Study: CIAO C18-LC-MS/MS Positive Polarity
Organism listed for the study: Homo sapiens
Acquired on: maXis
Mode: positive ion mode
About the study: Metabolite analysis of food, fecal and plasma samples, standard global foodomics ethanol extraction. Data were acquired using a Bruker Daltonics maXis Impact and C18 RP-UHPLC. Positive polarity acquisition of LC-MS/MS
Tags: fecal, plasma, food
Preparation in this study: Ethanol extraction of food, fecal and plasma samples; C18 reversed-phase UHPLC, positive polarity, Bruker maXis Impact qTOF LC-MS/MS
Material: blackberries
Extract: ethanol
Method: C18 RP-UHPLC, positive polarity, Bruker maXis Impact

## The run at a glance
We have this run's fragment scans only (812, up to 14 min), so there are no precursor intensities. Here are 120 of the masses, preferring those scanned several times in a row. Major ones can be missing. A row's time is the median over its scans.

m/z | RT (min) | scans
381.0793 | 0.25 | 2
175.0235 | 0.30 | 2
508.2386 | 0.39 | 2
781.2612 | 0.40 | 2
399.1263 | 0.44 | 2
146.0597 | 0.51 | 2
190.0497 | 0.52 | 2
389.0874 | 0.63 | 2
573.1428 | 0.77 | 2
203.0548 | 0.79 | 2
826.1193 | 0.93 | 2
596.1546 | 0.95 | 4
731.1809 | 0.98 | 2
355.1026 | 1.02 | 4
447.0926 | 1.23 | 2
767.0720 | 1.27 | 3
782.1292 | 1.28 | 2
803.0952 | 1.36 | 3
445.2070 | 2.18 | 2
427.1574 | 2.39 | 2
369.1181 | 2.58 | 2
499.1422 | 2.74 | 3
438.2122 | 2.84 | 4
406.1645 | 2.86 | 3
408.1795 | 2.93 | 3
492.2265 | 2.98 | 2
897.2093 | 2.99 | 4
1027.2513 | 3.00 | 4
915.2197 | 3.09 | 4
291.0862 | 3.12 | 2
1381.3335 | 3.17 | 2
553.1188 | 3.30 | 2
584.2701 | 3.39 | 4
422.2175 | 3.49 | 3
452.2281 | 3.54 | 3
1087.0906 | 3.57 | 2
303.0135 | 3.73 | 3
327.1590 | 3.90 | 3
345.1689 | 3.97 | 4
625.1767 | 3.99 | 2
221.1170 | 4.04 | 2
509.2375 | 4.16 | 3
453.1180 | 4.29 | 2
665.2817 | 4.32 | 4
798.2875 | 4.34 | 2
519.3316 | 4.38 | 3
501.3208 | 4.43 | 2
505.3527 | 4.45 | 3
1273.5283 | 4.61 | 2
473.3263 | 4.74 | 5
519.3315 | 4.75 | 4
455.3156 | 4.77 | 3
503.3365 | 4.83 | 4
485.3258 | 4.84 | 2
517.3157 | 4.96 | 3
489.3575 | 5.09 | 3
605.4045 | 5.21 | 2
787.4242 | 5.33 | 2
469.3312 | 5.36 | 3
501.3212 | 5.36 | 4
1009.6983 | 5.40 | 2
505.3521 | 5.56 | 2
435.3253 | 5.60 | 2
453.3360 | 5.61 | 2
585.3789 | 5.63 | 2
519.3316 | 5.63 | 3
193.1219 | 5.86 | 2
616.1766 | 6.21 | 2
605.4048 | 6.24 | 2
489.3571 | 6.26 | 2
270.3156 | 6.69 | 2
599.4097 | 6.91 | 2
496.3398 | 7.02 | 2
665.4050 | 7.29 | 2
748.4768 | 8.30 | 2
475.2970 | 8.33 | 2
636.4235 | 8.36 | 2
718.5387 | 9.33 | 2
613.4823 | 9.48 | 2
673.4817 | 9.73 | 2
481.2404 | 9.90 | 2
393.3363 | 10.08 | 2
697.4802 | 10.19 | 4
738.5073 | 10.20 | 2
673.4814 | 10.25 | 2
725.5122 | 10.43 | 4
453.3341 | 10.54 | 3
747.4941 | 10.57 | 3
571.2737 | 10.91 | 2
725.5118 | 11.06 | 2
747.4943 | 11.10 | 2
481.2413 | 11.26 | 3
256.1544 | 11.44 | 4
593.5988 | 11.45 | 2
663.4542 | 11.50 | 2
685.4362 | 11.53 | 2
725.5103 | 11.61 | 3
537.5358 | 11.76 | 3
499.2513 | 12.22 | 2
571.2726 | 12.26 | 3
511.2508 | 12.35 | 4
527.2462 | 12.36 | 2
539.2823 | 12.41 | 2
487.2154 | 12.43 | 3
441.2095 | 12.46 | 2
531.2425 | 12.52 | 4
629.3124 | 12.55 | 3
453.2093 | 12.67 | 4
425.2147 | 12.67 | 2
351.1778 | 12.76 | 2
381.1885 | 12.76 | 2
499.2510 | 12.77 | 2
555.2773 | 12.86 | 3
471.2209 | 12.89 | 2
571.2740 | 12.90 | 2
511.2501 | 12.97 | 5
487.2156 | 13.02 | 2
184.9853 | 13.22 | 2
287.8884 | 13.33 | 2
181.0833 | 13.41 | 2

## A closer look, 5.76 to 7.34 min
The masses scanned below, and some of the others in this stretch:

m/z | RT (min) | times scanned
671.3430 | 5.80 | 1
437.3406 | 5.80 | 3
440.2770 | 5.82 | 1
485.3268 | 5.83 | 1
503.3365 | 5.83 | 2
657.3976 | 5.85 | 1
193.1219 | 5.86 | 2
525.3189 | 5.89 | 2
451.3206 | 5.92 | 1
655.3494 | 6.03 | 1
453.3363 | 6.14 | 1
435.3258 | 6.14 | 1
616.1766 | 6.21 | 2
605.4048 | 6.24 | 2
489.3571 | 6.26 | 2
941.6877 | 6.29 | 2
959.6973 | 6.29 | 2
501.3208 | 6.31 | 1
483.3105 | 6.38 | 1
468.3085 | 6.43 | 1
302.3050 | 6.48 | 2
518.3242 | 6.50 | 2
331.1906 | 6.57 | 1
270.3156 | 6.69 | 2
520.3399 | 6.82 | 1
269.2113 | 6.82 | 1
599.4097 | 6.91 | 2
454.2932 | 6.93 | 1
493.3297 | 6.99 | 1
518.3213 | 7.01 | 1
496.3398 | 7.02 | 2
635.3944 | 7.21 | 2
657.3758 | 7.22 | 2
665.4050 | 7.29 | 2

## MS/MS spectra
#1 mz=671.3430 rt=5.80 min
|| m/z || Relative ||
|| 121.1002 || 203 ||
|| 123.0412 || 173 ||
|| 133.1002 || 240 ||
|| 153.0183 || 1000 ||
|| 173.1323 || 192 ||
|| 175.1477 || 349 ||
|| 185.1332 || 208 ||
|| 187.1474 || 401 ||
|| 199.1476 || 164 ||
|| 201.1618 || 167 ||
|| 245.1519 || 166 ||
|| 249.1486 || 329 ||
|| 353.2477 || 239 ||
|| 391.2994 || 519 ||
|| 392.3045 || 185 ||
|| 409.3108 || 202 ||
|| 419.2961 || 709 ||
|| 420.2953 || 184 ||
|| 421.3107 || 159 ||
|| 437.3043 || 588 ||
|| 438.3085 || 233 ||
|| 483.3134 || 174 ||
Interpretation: [M+H]+ of C37H50O11; probably CC1(C)CCC2(C(=O)O)CCC3(C)C(=CCC4C5(C)CC(O)C(OC(=O)c6cc(O)c(O)c(O)c6)C(C)(C(=O)O)C5CCC43C)C2C1O or a near isomer.
Assigned peaks:
- 437.3043: C29H41O3+
- 421.3107: C29H41O2+
- 409.3108: C28H41O2+
- 391.2994: C28H39O+
- 353.2477: C24H33O2+
- 249.1486: C15H21O3+
- 199.1476: C15H19+
- 187.1474: C14H19+
- 175.1477: C13H19+
- 173.1323: C13H17+
- 153.0183: C7H5O4+
- 133.1002: C10H13+
- 121.1002: C9H13+
Ranked candidates for C37H50O11 [M+H]+:
- CC1(C)CCC2(C(=O)O)CCC3(C)C(=CCC4C5(C)CC(O)C(OC(=O)c6cc(O)c(O)c(O)c6)C(C)(C(=O)O)C5CCC43C)C2C1O: 8%
- CC1(C)CCC2(C(=O)O)CCC3(C)C(=CCC4C5(C)CC(OC(=O)c6cc(O)c(O)c(O)c6)C(O)C(C)(C(=O)O)C5CCC43C)C2C1O: 4%
- other: 88%

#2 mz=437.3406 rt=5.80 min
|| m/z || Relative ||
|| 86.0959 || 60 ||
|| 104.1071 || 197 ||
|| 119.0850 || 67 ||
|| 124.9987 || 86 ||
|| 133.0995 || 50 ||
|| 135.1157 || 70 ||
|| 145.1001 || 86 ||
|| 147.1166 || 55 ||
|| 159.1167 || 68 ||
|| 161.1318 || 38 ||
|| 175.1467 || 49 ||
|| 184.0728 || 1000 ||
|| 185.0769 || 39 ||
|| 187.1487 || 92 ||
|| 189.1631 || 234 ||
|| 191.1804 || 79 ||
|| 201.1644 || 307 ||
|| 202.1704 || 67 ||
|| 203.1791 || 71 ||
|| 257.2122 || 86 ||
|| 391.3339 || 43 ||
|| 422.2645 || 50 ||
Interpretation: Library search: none. Formula: undetermined. Low-mass fragments fit 159.1167 C12H15+, 147.1166 C11H15+, 119.0850 C9H11+, 104.1071 C5H14NO+, 86.0959 C5H12N+. Commonly read as 104.1071 (choline), though other structures fit.

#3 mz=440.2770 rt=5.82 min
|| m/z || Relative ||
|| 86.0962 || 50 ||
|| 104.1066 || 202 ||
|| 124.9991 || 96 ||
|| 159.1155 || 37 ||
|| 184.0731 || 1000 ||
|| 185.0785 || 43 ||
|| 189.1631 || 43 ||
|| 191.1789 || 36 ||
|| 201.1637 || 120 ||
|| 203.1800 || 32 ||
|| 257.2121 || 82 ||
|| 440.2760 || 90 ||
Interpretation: lysophosphatidylcholine; LPC 12:0; C20H42NO7P; [M+H]+. Branching and the place of the chain on the backbone are not determined.
Assigned peaks:
- 440.2760: C20H43NO7P+ precursor
- 201.1637: C15H21+
- 189.1631: C14H21+
- 184.0731: C5H15NO4P+
- 124.9991: C2H6O4P+
- 104.1066: C5H14NO+
- 86.0962: C5H12N+

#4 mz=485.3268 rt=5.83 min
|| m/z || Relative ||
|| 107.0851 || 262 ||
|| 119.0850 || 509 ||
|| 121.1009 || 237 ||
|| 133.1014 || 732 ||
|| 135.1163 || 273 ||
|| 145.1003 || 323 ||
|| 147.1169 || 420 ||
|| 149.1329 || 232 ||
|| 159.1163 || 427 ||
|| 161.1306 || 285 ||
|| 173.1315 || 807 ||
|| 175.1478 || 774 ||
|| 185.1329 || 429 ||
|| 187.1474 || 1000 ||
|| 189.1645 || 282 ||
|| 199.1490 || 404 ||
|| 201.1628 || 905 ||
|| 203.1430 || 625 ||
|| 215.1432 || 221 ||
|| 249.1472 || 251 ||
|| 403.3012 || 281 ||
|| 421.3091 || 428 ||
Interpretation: Level 3: related to the [M+H]+ ion of ilexgeninA, CC1CCC2(C(=O)O)CCC3(C)C(=CCC4C5(C)CCC(O)C(C)(C(=O)O)C5CCC43C)C2C1(C)O, with -H2O (-18.0106 Da). Ion formula C30H45O5+. Treat the relationship as a lead only.
Assigned peaks:
- 421.3091: C29H41O2+ (loss of CH2O2 + H2O)
- 203.1430: C14H19O+
- 201.1628: C15H21+
- 187.1474: C14H19+
- 185.1329: C14H17+
- 175.1478: C13H19+
- 173.1315: C13H17+
- 159.1163: C12H15+
- 149.1329: C11H17+
- 147.1169: C11H15+
- 145.1003: C11H13+
- 135.1163: C10H15+
- 133.1014: C10H13+
- 121.1009: C9H13+
- 119.0850: C9H11+
- 107.0851: C8H11+

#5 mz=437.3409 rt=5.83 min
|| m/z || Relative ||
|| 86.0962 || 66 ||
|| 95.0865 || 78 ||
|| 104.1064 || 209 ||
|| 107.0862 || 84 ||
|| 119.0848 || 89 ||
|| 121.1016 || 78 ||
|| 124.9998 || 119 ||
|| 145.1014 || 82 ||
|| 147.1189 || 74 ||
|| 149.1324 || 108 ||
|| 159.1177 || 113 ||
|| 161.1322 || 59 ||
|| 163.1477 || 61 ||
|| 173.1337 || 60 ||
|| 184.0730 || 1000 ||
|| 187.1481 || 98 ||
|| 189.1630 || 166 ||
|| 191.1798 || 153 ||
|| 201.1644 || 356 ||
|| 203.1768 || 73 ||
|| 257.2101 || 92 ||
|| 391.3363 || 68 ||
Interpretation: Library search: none. Formula: undetermined. Low-mass fragments fit 163.1477 C12H19+, 161.1322 C12H17+, 149.1324 C11H17+, 145.1014 C11H13+, 119.0848 C9H11+, 104.1064 C5H14NO+, 86.0962 C5H12N+. Commonly read as 104.1064 (choline), though other structures fit.

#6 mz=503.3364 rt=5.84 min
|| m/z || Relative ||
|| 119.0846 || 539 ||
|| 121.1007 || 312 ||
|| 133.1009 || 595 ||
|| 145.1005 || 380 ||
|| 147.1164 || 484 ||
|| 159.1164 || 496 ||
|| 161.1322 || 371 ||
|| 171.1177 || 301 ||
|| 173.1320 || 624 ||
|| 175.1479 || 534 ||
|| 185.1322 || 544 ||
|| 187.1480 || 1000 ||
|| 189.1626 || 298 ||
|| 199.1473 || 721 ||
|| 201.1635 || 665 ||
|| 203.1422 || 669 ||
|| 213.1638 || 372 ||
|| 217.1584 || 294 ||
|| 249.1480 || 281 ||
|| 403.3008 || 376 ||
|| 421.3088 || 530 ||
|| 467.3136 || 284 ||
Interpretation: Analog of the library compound (CC1CCC2(C(=O)O)CCC3(C)C(=CCC4C5(C)C(O)C(O)C(O)C(C)(C)C5CCC43C)C2C1(C)O); mass difference -2.0157, -H2. Formula C30H46O6, [M+H]+. The scaffold is a hypothesis.
Assigned peaks:
- 467.3136: C30H43O4+ (loss of 2 H2O)
- 421.3088: C29H41O2+
- 217.1584: C15H21O+
- 213.1638: C16H21+
- 203.1422: C14H19O+
- 201.1635: C15H21+
- 199.1473: C15H19+
- 189.1626: C14H21+
- 187.1480: C14H19+
- 185.1322: C14H17+
- 175.1479: C13H19+
- 173.1320: C13H17+
- 161.1322: C12H17+
- 159.1164: C12H15+
- 147.1164: C11H15+
- 145.1005: C11H13+
- 133.1009: C10H13+
- 121.1007: C9H13+
- 119.0846: C9H11+

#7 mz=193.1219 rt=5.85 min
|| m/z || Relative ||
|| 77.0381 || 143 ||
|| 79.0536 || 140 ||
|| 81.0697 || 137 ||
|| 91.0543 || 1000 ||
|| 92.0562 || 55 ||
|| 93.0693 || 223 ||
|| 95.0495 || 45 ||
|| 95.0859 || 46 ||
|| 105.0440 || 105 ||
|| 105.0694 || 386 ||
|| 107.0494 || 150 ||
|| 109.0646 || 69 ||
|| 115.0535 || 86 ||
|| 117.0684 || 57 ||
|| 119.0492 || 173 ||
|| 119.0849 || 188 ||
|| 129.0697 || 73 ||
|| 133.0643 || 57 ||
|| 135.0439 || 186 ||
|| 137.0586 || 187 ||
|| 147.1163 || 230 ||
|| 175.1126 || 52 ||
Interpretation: [M+H]+ of C12H16O2; best candidate, uncertain: Senkyunolide A, CCCCC1OC(=O)C2=C1CCC=C2.
Assigned peaks:
- 147.1163: C11H15+ (loss of CH2O2)
- 137.0586: C8H9O2+ (loss of C4H8)
- 135.0439: C8H7O2+ (loss of C4H10)
- 133.0643: C9H9O+ (loss of C3H8O)
- 129.0697: C10H9+
- 119.0849: C9H11+ (loss of C3H6O2)
- 119.0492: C8H7O+ (loss of C4H10O)
- 115.0535: C9H7+
- 109.0646: C7H9O+ (loss of C5H8O)
- 107.0494: C7H7O+ (loss of C5H10O)
- 105.0694: C8H9+ (loss of C4H8O2)
- 95.0859: C7H11+ (loss of C5H6O2)
- 95.0495: C6H7O+ (loss of C6H10O)
- 93.0693: C7H9+
- 91.0543: C7H7+
- 81.0697: C6H9+
- 79.0536: C6H7+
- 77.0381: C6H5+
Ranked candidates for C12H16O2 [M+H]+:
- Senkyunolide A, CCCCC1OC(=O)C2=C1CCC=C2: 57%
- 3-butan-2-yl-4,5-dihydro-3H-2-benzofuran-1-one, CCC(C)C1OC(=O)C2=C1CCC=C2: 5%
- other: 38%

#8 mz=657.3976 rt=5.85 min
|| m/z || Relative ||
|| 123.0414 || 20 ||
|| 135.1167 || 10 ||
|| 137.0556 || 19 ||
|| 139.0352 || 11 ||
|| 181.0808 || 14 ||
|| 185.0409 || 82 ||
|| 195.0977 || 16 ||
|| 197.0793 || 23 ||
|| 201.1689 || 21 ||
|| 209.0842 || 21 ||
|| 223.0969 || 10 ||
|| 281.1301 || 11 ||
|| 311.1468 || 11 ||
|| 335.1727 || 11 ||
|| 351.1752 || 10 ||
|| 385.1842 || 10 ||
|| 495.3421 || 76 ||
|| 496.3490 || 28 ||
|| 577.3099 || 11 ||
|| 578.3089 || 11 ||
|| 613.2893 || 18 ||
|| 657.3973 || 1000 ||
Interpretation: Ion formula probably C36H58NaO9+.

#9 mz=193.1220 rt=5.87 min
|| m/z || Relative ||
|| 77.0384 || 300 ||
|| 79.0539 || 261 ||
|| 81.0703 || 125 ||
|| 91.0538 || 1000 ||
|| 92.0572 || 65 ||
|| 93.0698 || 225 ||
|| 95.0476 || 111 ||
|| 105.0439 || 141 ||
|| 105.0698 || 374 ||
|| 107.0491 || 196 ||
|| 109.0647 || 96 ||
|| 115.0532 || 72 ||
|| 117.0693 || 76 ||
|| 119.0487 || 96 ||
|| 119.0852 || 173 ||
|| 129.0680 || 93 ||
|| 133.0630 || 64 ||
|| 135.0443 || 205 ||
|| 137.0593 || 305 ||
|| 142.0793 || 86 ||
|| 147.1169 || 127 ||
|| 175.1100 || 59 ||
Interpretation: [M+H]+ of C12H16O2; best candidate, uncertain: Senkyunolide A, CCCCC1OC(=O)C2=C1CCC=C2.
Assigned peaks:
- 147.1169: C11H15+ (loss of CH2O2)
- 137.0593: C8H9O2+ (loss of C4H8)
- 135.0443: C8H7O2+ (loss of C4H10)
- 119.0852: C9H11+ (loss of C3H6O2)
- 119.0487: C8H7O+ (loss of C4H10O)
- 117.0693: C9H9+ (loss of C3H8O2)
- 115.0532: C9H7+
- 109.0647: C7H9O+ (loss of C5H8O)
- 107.0491: C7H7O+ (loss of C5H10O)
- 105.0698: C8H9+ (loss of C4H8O2)
- 93.0698: C7H9+
- 91.0538: C7H7+
- 81.0703: C6H9+
- 79.0539: C6H7+
- 77.0384: C6H5+
Ranked candidates for C12H16O2 [M+H]+:
- Senkyunolide A, CCCCC1OC(=O)C2=C1CCC=C2: 57%
- 3-butan-2-yl-4,5-dihydro-3H-2-benzofuran-1-one, CCC(C)C1OC(=O)C2=C1CCC=C2: 5%
- other: 38%

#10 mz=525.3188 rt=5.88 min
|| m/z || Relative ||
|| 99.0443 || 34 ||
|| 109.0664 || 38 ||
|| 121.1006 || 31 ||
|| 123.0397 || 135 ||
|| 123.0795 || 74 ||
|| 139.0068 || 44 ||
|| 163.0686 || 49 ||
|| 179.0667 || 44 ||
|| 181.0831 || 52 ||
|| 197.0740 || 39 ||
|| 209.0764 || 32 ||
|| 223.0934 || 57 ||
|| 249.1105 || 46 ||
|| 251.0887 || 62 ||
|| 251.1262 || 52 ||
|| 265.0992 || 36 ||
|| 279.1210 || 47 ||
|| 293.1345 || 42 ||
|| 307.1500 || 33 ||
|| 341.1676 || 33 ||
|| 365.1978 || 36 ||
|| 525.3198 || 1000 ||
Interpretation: Appears at about the same time as scan 6, and the two masses fit one molecule, C30H46O6, as [M+H]+ there and [M+Na]+ here. So this ion is probably C30H46NaO6+.
Assigned peaks:
- 525.3198: C30H46NaO6+ precursor
- 307.1500: C15H24NaO5+
- 293.1345: C14H22NaO5+
- 279.1210: C15H19O5+
- 251.0887: C11H16NaO5+
- 223.0934: C10H16NaO4+
- 181.0831: C8H14NaO3+
- 179.0667: C8H12NaO3+
- 123.0795: C8H11O+
- 121.1006: C9H13+
- 99.0443: C5H7O2+

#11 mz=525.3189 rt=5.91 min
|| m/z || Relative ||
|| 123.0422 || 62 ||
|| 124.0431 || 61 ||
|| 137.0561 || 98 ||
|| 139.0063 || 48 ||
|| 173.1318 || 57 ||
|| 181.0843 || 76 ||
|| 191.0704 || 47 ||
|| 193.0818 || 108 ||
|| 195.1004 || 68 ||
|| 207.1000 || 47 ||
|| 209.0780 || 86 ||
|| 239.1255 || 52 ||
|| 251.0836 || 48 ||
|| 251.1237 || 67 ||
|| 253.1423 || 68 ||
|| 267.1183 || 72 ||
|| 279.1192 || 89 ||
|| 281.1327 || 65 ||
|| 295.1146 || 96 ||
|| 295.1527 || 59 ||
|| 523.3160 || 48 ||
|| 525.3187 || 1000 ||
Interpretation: Comes out with scan 6, and together they fit one molecule, C30H46O6, as [M+H]+ there and [M+Na]+ here. That would make the ion C30H46NaO6+.
Assigned peaks:
- 295.1527: C16H23O5+
- 295.1146: C13H20NaO6+
- 281.1327: C22H17+
- 279.1192: C13H20NaO5+
- 253.1423: C14H21O4+
- 239.1255: C11H20NaO4+
- 209.0780: C9H14NaO4+
- 195.1004: C11H15O3+
- 191.0704: C11H11O3+
- 173.1318: C13H17+
- 137.0561: C6H10NaO2+

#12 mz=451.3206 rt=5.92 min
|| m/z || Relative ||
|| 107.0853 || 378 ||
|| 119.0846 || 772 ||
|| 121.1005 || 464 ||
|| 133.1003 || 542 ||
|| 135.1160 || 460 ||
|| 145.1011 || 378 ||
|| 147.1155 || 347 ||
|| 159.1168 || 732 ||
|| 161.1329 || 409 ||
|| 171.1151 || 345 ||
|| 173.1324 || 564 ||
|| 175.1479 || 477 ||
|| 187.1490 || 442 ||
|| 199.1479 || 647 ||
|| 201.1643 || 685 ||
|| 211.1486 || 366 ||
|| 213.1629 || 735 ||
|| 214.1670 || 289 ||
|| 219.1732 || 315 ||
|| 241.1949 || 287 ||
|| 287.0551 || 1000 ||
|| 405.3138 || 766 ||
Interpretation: The ion is C30H43O3+. Likely class: Prenol lipids.
Assigned peaks:
- 405.3138: C29H41O+ (loss of CH2O2)
- 241.1949: C18H25+
- 219.1732: C15H23O+
- 213.1629: C16H21+
- 211.1486: C16H19+
- 201.1643: C15H21+
- 199.1479: C15H19+
- 175.1479: C13H19+
- 173.1324: C13H17+
- 161.1329: C12H17+
- 159.1168: C12H15+
- 145.1011: C11H13+
- 135.1160: C10H15+
- 133.1003: C10H13+
- 121.1005: C9H13+
- 119.0846: C9H11+
- 107.0853: C8H11+

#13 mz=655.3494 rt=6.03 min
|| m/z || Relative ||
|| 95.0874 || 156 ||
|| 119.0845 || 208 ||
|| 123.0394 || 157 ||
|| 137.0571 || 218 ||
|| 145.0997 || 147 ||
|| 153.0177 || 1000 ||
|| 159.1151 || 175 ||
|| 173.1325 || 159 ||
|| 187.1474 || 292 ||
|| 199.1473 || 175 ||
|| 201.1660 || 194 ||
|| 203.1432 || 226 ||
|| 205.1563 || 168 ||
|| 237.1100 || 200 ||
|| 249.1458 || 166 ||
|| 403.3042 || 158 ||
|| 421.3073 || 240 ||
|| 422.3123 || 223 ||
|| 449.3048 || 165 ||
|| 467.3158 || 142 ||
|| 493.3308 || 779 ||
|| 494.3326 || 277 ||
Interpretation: Tentatively CC1(C)CCC2(C(=O)O)CCC3(C)C(=CCC4C5(C)CC(O)C(OC(=O)c6cc(O)c(O)c(O)c6)C(C)(C=O)C5CCC43C)C2C1O or a related isomer (C37H50O10, [M+H]+).
Assigned peaks:
- 493.3308: C32H45O4+
- 467.3158: C30H43O4+
- 449.3048: C30H41O3+
- 403.3042: C22H43O6+
- 203.1432: C14H19O+
- 199.1473: C15H19+
- 187.1474: C14H19+
- 173.1325: C13H17+
- 153.0177: C7H5O4+
- 119.0845: C9H11+
Ranked candidates for C37H50O10 [M+H]+:
- CC1(C)CCC2(C(=O)O)CCC3(C)C(=CCC4C5(C)CC(O)C(OC(=O)c6cc(O)c(O)c(O)c6)C(C)(C=O)C5CCC43C)C2C1O: 14%
- other: 86%

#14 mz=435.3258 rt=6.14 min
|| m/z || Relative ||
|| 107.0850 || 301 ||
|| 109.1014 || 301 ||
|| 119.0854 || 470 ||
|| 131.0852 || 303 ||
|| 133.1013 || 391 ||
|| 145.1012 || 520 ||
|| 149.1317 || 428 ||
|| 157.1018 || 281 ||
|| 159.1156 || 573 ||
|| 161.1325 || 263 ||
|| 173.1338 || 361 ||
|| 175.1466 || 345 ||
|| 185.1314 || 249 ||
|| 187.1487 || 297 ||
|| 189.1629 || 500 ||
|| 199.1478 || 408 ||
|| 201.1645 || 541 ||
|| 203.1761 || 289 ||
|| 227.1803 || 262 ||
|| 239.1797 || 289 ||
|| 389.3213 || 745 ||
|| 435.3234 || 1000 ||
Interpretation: The ion is C30H43O2+.
Assigned peaks:
- 435.3234: C30H43O2+ precursor
- 239.1797: C18H23+
- 199.1478: C15H19+
- 189.1629: C14H21+
- 187.1487: C14H19+
- 185.1314: C14H17+
- 161.1325: C12H17+
- 159.1156: C12H15+
- 157.1018: C12H13+
- 149.1317: C11H17+
- 145.1012: C11H13+
- 133.1013: C10H13+
- 131.0852: C10H11+
- 119.0854: C9H11+
- 109.1014: C8H13+
- 107.0850: C8H11+

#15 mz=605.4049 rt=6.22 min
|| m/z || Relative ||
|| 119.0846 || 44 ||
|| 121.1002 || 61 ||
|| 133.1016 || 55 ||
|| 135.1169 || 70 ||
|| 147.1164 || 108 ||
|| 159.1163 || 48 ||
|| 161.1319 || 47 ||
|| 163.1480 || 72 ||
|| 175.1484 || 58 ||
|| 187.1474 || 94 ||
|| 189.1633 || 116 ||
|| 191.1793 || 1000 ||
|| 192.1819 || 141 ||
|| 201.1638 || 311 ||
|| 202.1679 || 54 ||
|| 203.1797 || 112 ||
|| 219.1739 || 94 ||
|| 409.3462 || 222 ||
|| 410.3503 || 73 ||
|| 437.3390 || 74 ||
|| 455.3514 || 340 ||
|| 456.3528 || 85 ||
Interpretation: [M+H]+ of C35H56O8; probably ziyuglycoside II, CC1CCC2(C(=O)O)CCC3(C)C(=CCC4C5(C)CCC(OC6OCC(O)C(O)C6O)C(C)(C)C5CCC43C)C2C1(C)O or a near isomer. Likely class: Prenol lipids.
Assigned peaks:
- 455.3514: C30H47O3+
- 437.3390: C30H45O2+
- 409.3462: C29H45O+
- 219.1739: C15H23O+
- 203.1797: C15H23+
- 201.1638: C15H21+
- 191.1793: C14H23+
- 189.1633: C14H21+
- 187.1474: C14H19+
- 175.1484: C13H19+
- 163.1480: C12H19+
- 161.1319: C12H17+
- 159.1163: C12H15+
- 147.1164: C11H15+
- 135.1169: C10H15+
- 133.1016: C10H13+
- 121.1002: C9H13+
- 119.0846: C9H11+
Ranked candidates for C35H56O8 [M+H]+:
- ziyuglycoside II, CC1CCC2(C(=O)O)CCC3(C)C(=CCC4C5(C)CCC(OC6OCC(O)C(O)C6O)C(C)(C)C5CCC43C)C2C1(C)O: 9%
- CC1(C)CCC2(C(=O)O)CCC3(C)C(=CCC4C5(C)CCC(OC6OCC(O)C(O)C6O)C(C)(C)C5CCC43C)C2C1O: 7%
- other: 84%

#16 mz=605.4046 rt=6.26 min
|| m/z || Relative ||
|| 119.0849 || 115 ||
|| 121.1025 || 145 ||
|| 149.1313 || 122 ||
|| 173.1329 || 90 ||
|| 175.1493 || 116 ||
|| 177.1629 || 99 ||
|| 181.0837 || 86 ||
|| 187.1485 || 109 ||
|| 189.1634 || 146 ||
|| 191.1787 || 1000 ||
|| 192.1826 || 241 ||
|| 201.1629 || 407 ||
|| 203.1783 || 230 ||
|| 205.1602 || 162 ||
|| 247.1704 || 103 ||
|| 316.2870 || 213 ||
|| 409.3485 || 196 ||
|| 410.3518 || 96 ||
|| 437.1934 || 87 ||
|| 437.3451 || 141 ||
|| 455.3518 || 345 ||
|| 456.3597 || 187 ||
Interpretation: [M+H]+ of C35H56O8; probably ziyuglycoside II, CC1CCC2(C(=O)O)CCC3(C)C(=CCC4C5(C)CCC(OC6OCC(O)C(O)C6O)C(C)(C)C5CCC43C)C2C1(C)O or a near isomer. Likely class: Prenol lipids.
Assigned peaks:
- 456.3597: C30H48O3+•
- 455.3518: C30H47O3+
- 437.3451: C23H49O7+
- 203.1783: C15H23+
- 201.1629: C15H21+
- 191.1787: C14H23+
- 189.1634: C14H21+
- 187.1485: C14H19+
- 177.1629: C13H21+
- 173.1329: C13H17+
- 149.1313: C11H17+
- 119.0849: C9H11+
Ranked candidates for C35H56O8 [M+H]+:
- ziyuglycoside II, CC1CCC2(C(=O)O)CCC3(C)C(=CCC4C5(C)CCC(OC6OCC(O)C(O)C6O)C(C)(C)C5CCC43C)C2C1(C)O: 9%
- CC1(C)CCC2(C(=O)O)CCC3(C)C(=CCC4C5(C)CCC(OC6OCC(O)C(O)C6O)C(C)(C)C5CCC43C)C2C1O: 7%
- other: 84%

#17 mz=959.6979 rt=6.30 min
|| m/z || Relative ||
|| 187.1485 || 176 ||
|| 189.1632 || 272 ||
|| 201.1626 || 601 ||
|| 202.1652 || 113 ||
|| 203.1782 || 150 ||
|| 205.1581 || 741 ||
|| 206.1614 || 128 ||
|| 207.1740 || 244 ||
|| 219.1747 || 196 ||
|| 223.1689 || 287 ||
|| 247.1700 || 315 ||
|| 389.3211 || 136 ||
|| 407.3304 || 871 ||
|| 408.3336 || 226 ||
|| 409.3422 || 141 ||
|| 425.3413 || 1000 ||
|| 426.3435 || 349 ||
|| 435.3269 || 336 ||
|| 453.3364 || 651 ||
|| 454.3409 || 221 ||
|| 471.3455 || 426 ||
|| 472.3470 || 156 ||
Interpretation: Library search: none. Formula: undetermined.

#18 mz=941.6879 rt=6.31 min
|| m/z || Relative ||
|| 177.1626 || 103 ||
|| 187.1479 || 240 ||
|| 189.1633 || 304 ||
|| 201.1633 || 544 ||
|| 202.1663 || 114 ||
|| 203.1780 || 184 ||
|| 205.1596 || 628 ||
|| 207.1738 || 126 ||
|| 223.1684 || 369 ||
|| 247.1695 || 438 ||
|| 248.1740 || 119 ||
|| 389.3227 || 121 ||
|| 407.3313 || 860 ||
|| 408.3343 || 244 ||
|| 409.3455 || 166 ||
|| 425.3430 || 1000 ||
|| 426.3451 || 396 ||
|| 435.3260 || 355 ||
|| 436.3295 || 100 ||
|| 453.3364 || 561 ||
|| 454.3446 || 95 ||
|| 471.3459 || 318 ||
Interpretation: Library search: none. Formula: undetermined.

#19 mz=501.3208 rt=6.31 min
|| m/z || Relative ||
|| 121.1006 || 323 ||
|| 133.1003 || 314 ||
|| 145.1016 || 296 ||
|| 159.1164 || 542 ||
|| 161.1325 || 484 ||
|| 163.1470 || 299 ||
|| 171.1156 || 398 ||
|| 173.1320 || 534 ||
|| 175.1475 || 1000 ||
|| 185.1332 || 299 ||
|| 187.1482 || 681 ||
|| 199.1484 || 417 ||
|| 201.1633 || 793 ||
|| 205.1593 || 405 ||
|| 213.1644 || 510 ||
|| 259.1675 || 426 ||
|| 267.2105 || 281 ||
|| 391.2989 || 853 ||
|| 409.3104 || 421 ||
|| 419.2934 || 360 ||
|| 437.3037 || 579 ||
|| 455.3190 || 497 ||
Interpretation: Ion C30H45O6+, likely [M+H]+ of C30H44O6; structure open. Likely class: Prenol lipids.
Assigned peaks:
- 437.3037: C29H41O3+ (loss of CH2O2 + H2O)
- 419.2934: C29H39O2+
- 409.3104: C28H41O2+ (loss of C2H4O4)
- 391.2989: C28H39O+
- 267.2105: C20H27+
- 201.1633: C15H21+
- 199.1484: C15H19+
- 187.1482: C14H19+
- 175.1475: C13H19+
- 173.1320: C13H17+
- 171.1156: C13H15+
- 163.1470: C12H19+
- 161.1325: C12H17+
- 159.1164: C12H15+
- 145.1016: C11H13+
- 133.1003: C10H13+
- 121.1006: C9H13+

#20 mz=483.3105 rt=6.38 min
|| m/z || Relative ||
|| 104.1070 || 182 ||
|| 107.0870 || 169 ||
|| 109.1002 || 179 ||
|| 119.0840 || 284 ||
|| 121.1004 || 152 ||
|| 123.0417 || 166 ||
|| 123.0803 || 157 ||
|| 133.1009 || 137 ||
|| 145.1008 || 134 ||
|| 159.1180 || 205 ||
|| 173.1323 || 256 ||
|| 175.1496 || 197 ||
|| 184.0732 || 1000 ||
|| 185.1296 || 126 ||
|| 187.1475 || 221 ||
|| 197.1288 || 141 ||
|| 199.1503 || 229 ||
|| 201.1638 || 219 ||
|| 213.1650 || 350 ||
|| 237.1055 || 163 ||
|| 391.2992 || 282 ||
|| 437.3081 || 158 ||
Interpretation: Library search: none. Formula: undetermined. Low-mass fragments fit 173.1323 C13H17+, 145.1008 C11H13+, 133.1009 C10H13+, 123.0803 C8H11O+, 121.1004 C9H13+, 104.1070 C5H14NO+. Commonly read as 104.1070 (choline), though other structures fit.

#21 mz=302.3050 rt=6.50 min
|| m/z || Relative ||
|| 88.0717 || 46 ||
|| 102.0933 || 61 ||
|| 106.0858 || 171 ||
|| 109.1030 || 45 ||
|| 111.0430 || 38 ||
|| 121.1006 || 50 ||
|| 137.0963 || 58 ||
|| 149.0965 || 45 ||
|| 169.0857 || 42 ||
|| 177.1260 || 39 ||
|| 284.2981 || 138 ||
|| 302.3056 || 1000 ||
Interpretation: The ion is C18H40NO2+.

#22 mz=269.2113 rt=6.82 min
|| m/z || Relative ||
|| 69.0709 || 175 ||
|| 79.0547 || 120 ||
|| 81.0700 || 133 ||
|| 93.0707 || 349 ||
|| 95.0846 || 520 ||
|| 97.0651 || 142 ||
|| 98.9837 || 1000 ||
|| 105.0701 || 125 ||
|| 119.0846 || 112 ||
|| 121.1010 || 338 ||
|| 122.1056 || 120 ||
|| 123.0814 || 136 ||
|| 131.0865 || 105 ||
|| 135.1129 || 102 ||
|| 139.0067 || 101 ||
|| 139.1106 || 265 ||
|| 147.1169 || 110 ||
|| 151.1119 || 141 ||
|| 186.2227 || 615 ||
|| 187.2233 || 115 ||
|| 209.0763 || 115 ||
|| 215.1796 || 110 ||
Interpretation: Ion formula probably C16H29O3+.

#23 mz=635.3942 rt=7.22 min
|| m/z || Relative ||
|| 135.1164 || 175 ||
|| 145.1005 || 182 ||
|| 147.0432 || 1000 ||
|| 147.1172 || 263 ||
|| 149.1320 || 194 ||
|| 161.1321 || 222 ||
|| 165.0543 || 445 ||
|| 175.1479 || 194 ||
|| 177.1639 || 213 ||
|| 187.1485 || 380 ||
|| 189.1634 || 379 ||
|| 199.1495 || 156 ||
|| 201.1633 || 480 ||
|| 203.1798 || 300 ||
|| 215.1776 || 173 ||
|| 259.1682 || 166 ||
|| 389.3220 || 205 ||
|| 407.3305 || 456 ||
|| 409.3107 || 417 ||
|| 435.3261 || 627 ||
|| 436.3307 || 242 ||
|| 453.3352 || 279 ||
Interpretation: Ion C39H55O7+, likely [M+H]+ of C39H54O7; structure open.
Assigned peaks:
- 453.3352: C30H45O3+
- 435.3261: C30H43O2+
- 409.3107: C28H41O2+
- 407.3305: C29H43O+
- 259.1682: C17H23O2+
- 203.1798: C15H23+
- 201.1633: C15H21+
- 189.1634: C14H21+
- 187.1485: C14H19+
- 177.1639: C13H21+
- 175.1479: C13H19+
- 165.0543: C9H9O3+
- 161.1321: C12H17+
- 149.1320: C11H17+
- 147.1172: C11H15+
- 147.0432: C9H7O2+
- 145.1005: C11H13+
- 135.1164: C10H15+

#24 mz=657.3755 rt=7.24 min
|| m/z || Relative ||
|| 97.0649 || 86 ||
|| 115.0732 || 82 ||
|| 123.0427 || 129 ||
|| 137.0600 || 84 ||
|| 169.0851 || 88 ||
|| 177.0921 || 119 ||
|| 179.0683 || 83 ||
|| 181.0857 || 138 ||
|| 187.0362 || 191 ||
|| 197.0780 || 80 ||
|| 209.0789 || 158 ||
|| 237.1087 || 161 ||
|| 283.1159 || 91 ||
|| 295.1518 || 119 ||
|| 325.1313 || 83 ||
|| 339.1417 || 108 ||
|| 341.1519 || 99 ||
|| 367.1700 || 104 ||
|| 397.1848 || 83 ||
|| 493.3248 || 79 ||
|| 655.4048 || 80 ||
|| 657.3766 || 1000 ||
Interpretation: Elutes with scan 23, and the two masses fit one molecule, C39H54O7, as [M+H]+ there and [M+Na]+ here. The ion is then C39H54NaO7+.
Assigned peaks:
- 657.3766: C39H54NaO7+ precursor
- 341.1519: C24H21O2+
- 339.1417: C15H24NaO7+
- 295.1518: C14H24NaO5+
- 283.1159: C14H19O6+
- 237.1087: C11H18NaO4+
- 209.0789: C9H14NaO4+
- 197.0780: C8H14NaO4+
- 187.0362: C9H8NaO3+
- 181.0857: C10H13O3+
- 179.0683: C8H12NaO3+
- 169.0851: C9H13O3+
- 137.0600: C8H9O2+
- 97.0649: C6H9O+

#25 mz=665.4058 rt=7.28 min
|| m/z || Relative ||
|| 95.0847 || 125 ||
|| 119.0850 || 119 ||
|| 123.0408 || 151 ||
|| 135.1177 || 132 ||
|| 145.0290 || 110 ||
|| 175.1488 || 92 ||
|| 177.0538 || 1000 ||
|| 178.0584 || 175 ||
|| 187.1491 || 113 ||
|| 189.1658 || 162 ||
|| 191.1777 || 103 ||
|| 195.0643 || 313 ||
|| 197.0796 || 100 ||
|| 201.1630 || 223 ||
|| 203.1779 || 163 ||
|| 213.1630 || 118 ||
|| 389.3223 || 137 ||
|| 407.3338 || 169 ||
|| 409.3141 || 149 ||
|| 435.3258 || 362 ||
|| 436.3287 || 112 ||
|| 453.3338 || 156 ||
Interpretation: Tentatively 3-O-trans-Feruloyleuscaphic acid, COc1cc(C=CC(=O)OC2C(O)CC3(C)C(CCC4(C)C3CC=C3C5C(C(=O)O)(CCC(C)C5(C)O)CCC34C)C2(C)C)ccc1O or a related isomer (C40H56O8, [M+H]+). Likely class: Prenol lipids.
Assigned peaks:
- 453.3338: C30H45O3+
- 435.3258: C30H43O2+
- 409.3141: C21H45O7+
- 213.1630: C16H21+
- 201.1630: C15H21+
- 197.0796: C10H13O4+
- 195.0643: C10H11O4+
- 177.0538: C10H9O3+
- 145.0290: C9H5O2+
- 119.0850: C9H11+
- 95.0847: C7H11+
Ranked candidates for C40H56O8 [M+H]+:
- 3-O-trans-Feruloyleuscaphic acid, COc1cc(C=CC(=O)OC2C(O)CC3(C)C(CCC4(C)C3CC=C3C5C(C(=O)O)(CCC(C)C5(C)O)CCC34C)C2(C)C)ccc1O: 14%
- COc1cc(C=CC(=O)OCC2(C)C(O)CCC3(C)C2CCC2(C)C3CC=C3C4C(C(=O)O)(CCC(C)C4(C)O)CCC32C)ccc1O: 13%
- other: 73%

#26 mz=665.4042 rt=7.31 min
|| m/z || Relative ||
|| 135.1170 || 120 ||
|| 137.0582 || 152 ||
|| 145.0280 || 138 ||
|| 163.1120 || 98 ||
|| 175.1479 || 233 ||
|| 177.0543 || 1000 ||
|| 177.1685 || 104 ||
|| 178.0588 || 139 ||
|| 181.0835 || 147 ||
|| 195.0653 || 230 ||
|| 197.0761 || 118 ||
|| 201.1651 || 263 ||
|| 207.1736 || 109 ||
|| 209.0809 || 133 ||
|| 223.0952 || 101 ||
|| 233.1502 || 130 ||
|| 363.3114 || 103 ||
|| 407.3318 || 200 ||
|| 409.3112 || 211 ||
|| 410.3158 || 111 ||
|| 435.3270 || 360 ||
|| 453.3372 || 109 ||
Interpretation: Tentatively 3-O-trans-Feruloyleuscaphic acid, COc1cc(C=CC(=O)OC2C(O)CC3(C)C(CCC4(C)C3CC=C3C5C(C(=O)O)(CCC(C)C5(C)O)CCC34C)C2(C)C)ccc1O or a related isomer (C40H56O8, [M+H]+). Likely class: Prenol lipids.
Assigned peaks:
- 410.3158: C28H42O2+•
- 223.0952: C12H15O4+
- 209.0809: C11H13O4+
- 207.1736: C14H23O+
- 195.0653: C10H11O4+
- 177.0543: C10H9O3+
- 175.1479: C13H19+
- 163.1120: C11H15O+
- 145.0280: C9H5O2+
- 135.1170: C10H15+
Ranked candidates for C40H56O8 [M+H]+:
- 3-O-trans-Feruloyleuscaphic acid, COc1cc(C=CC(=O)OC2C(O)CC3(C)C(CCC4(C)C3CC=C3C5C(C(=O)O)(CCC(C)C5(C)O)CCC34C)C2(C)C)ccc1O: 13%
- COc1cc(C=CC(=O)OCC2(C)C(O)CCC3(C)C2CCC2(C)C3CC=C3C4C(C(=O)O)(CCC(C)C4(C)O)CCC32C)ccc1O: 13%
- other: 74%

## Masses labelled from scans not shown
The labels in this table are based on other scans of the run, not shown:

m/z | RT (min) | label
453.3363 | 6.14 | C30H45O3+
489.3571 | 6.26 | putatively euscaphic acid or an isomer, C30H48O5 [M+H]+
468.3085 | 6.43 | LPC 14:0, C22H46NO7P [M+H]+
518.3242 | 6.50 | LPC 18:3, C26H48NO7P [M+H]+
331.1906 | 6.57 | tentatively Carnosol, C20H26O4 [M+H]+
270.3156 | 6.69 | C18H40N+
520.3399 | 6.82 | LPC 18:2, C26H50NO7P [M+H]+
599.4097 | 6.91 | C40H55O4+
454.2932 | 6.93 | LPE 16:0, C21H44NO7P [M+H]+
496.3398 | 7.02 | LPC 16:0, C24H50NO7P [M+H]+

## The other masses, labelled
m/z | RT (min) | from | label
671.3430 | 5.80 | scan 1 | likely CC1(C)CCC2(C(=O)O)CCC3(C)C(=CCC4C5(C)CC(O)C(OC(=O)c6cc(O)c(O)c(O)c6)C(C)(C(=O)O)C5CCC43C)C2C1O or an isomer, C37H50O11 [M+H]+
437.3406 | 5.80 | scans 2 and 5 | unknown
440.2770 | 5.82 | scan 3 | LPC 12:0, C20H42NO7P [M+H]+
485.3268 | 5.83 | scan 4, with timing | probably [M+H-H2O]+ of the molecule that gives 503.3365 (C30H46O6)
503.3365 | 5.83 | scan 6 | probably C30H46O6 [M+H]+
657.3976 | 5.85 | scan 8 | tentatively C36H58NaO9+
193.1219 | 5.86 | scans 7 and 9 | tentatively Senkyunolide A, C12H16O2 [M+H]+
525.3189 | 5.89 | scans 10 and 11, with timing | probably [M+Na]+ of the molecule that gives 503.3365 (C30H46O6)
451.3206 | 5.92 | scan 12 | C30H43O3+
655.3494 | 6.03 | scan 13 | tentatively CC1(C)CCC2(C(=O)O)CCC3(C)C(=CCC4C5(C)CC(O)C(OC(=O)c6cc(O)c(O)c(O)c6)C(C)(C=O)C5CCC43C)C2C1O or an isomer, C37H50O10 [M+H]+
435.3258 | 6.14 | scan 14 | C30H43O2+
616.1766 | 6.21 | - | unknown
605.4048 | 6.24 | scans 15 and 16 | likely ziyuglycoside II or an isomer, C35H56O8 [M+H]+
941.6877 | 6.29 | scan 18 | unknown
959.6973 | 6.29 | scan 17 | unknown
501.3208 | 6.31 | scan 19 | probably C30H44O6 [M+H]+
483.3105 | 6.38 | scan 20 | unknown
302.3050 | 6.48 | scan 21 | probably C18H40NO2+
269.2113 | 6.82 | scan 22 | tentatively C16H29O3+
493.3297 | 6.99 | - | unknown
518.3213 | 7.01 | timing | probably [M+Na]+ of the molecule that gives 496.3398 (LPC 16:0)
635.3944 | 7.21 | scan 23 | probably C39H54O7 [M+H]+
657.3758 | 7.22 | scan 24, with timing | probably [M+Na]+ of the molecule that gives 635.3944 (C39H54O7)
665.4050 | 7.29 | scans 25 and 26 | tentatively 3-O-trans-Feruloyleuscaphic acid or an isomer, C40H56O8 [M+H]+

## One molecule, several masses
- At 5.83 min, 3 masses probably come from one molecule, C30H46O6: 503.3365 [M+H]+, 525.3189 [M+Na]+ and 485.3268 [M+H-H2O]+.
- At 7.02 min, 2 masses probably come from one molecule, LPC 16:0 (C24H50NO7P): 496.3398 [M+H]+ and 518.3213 [M+Na]+.
- At 7.21 min, 2 masses probably come from one molecule, C39H54O7: 635.3944 [M+H]+ and 657.3758 [M+Na]+.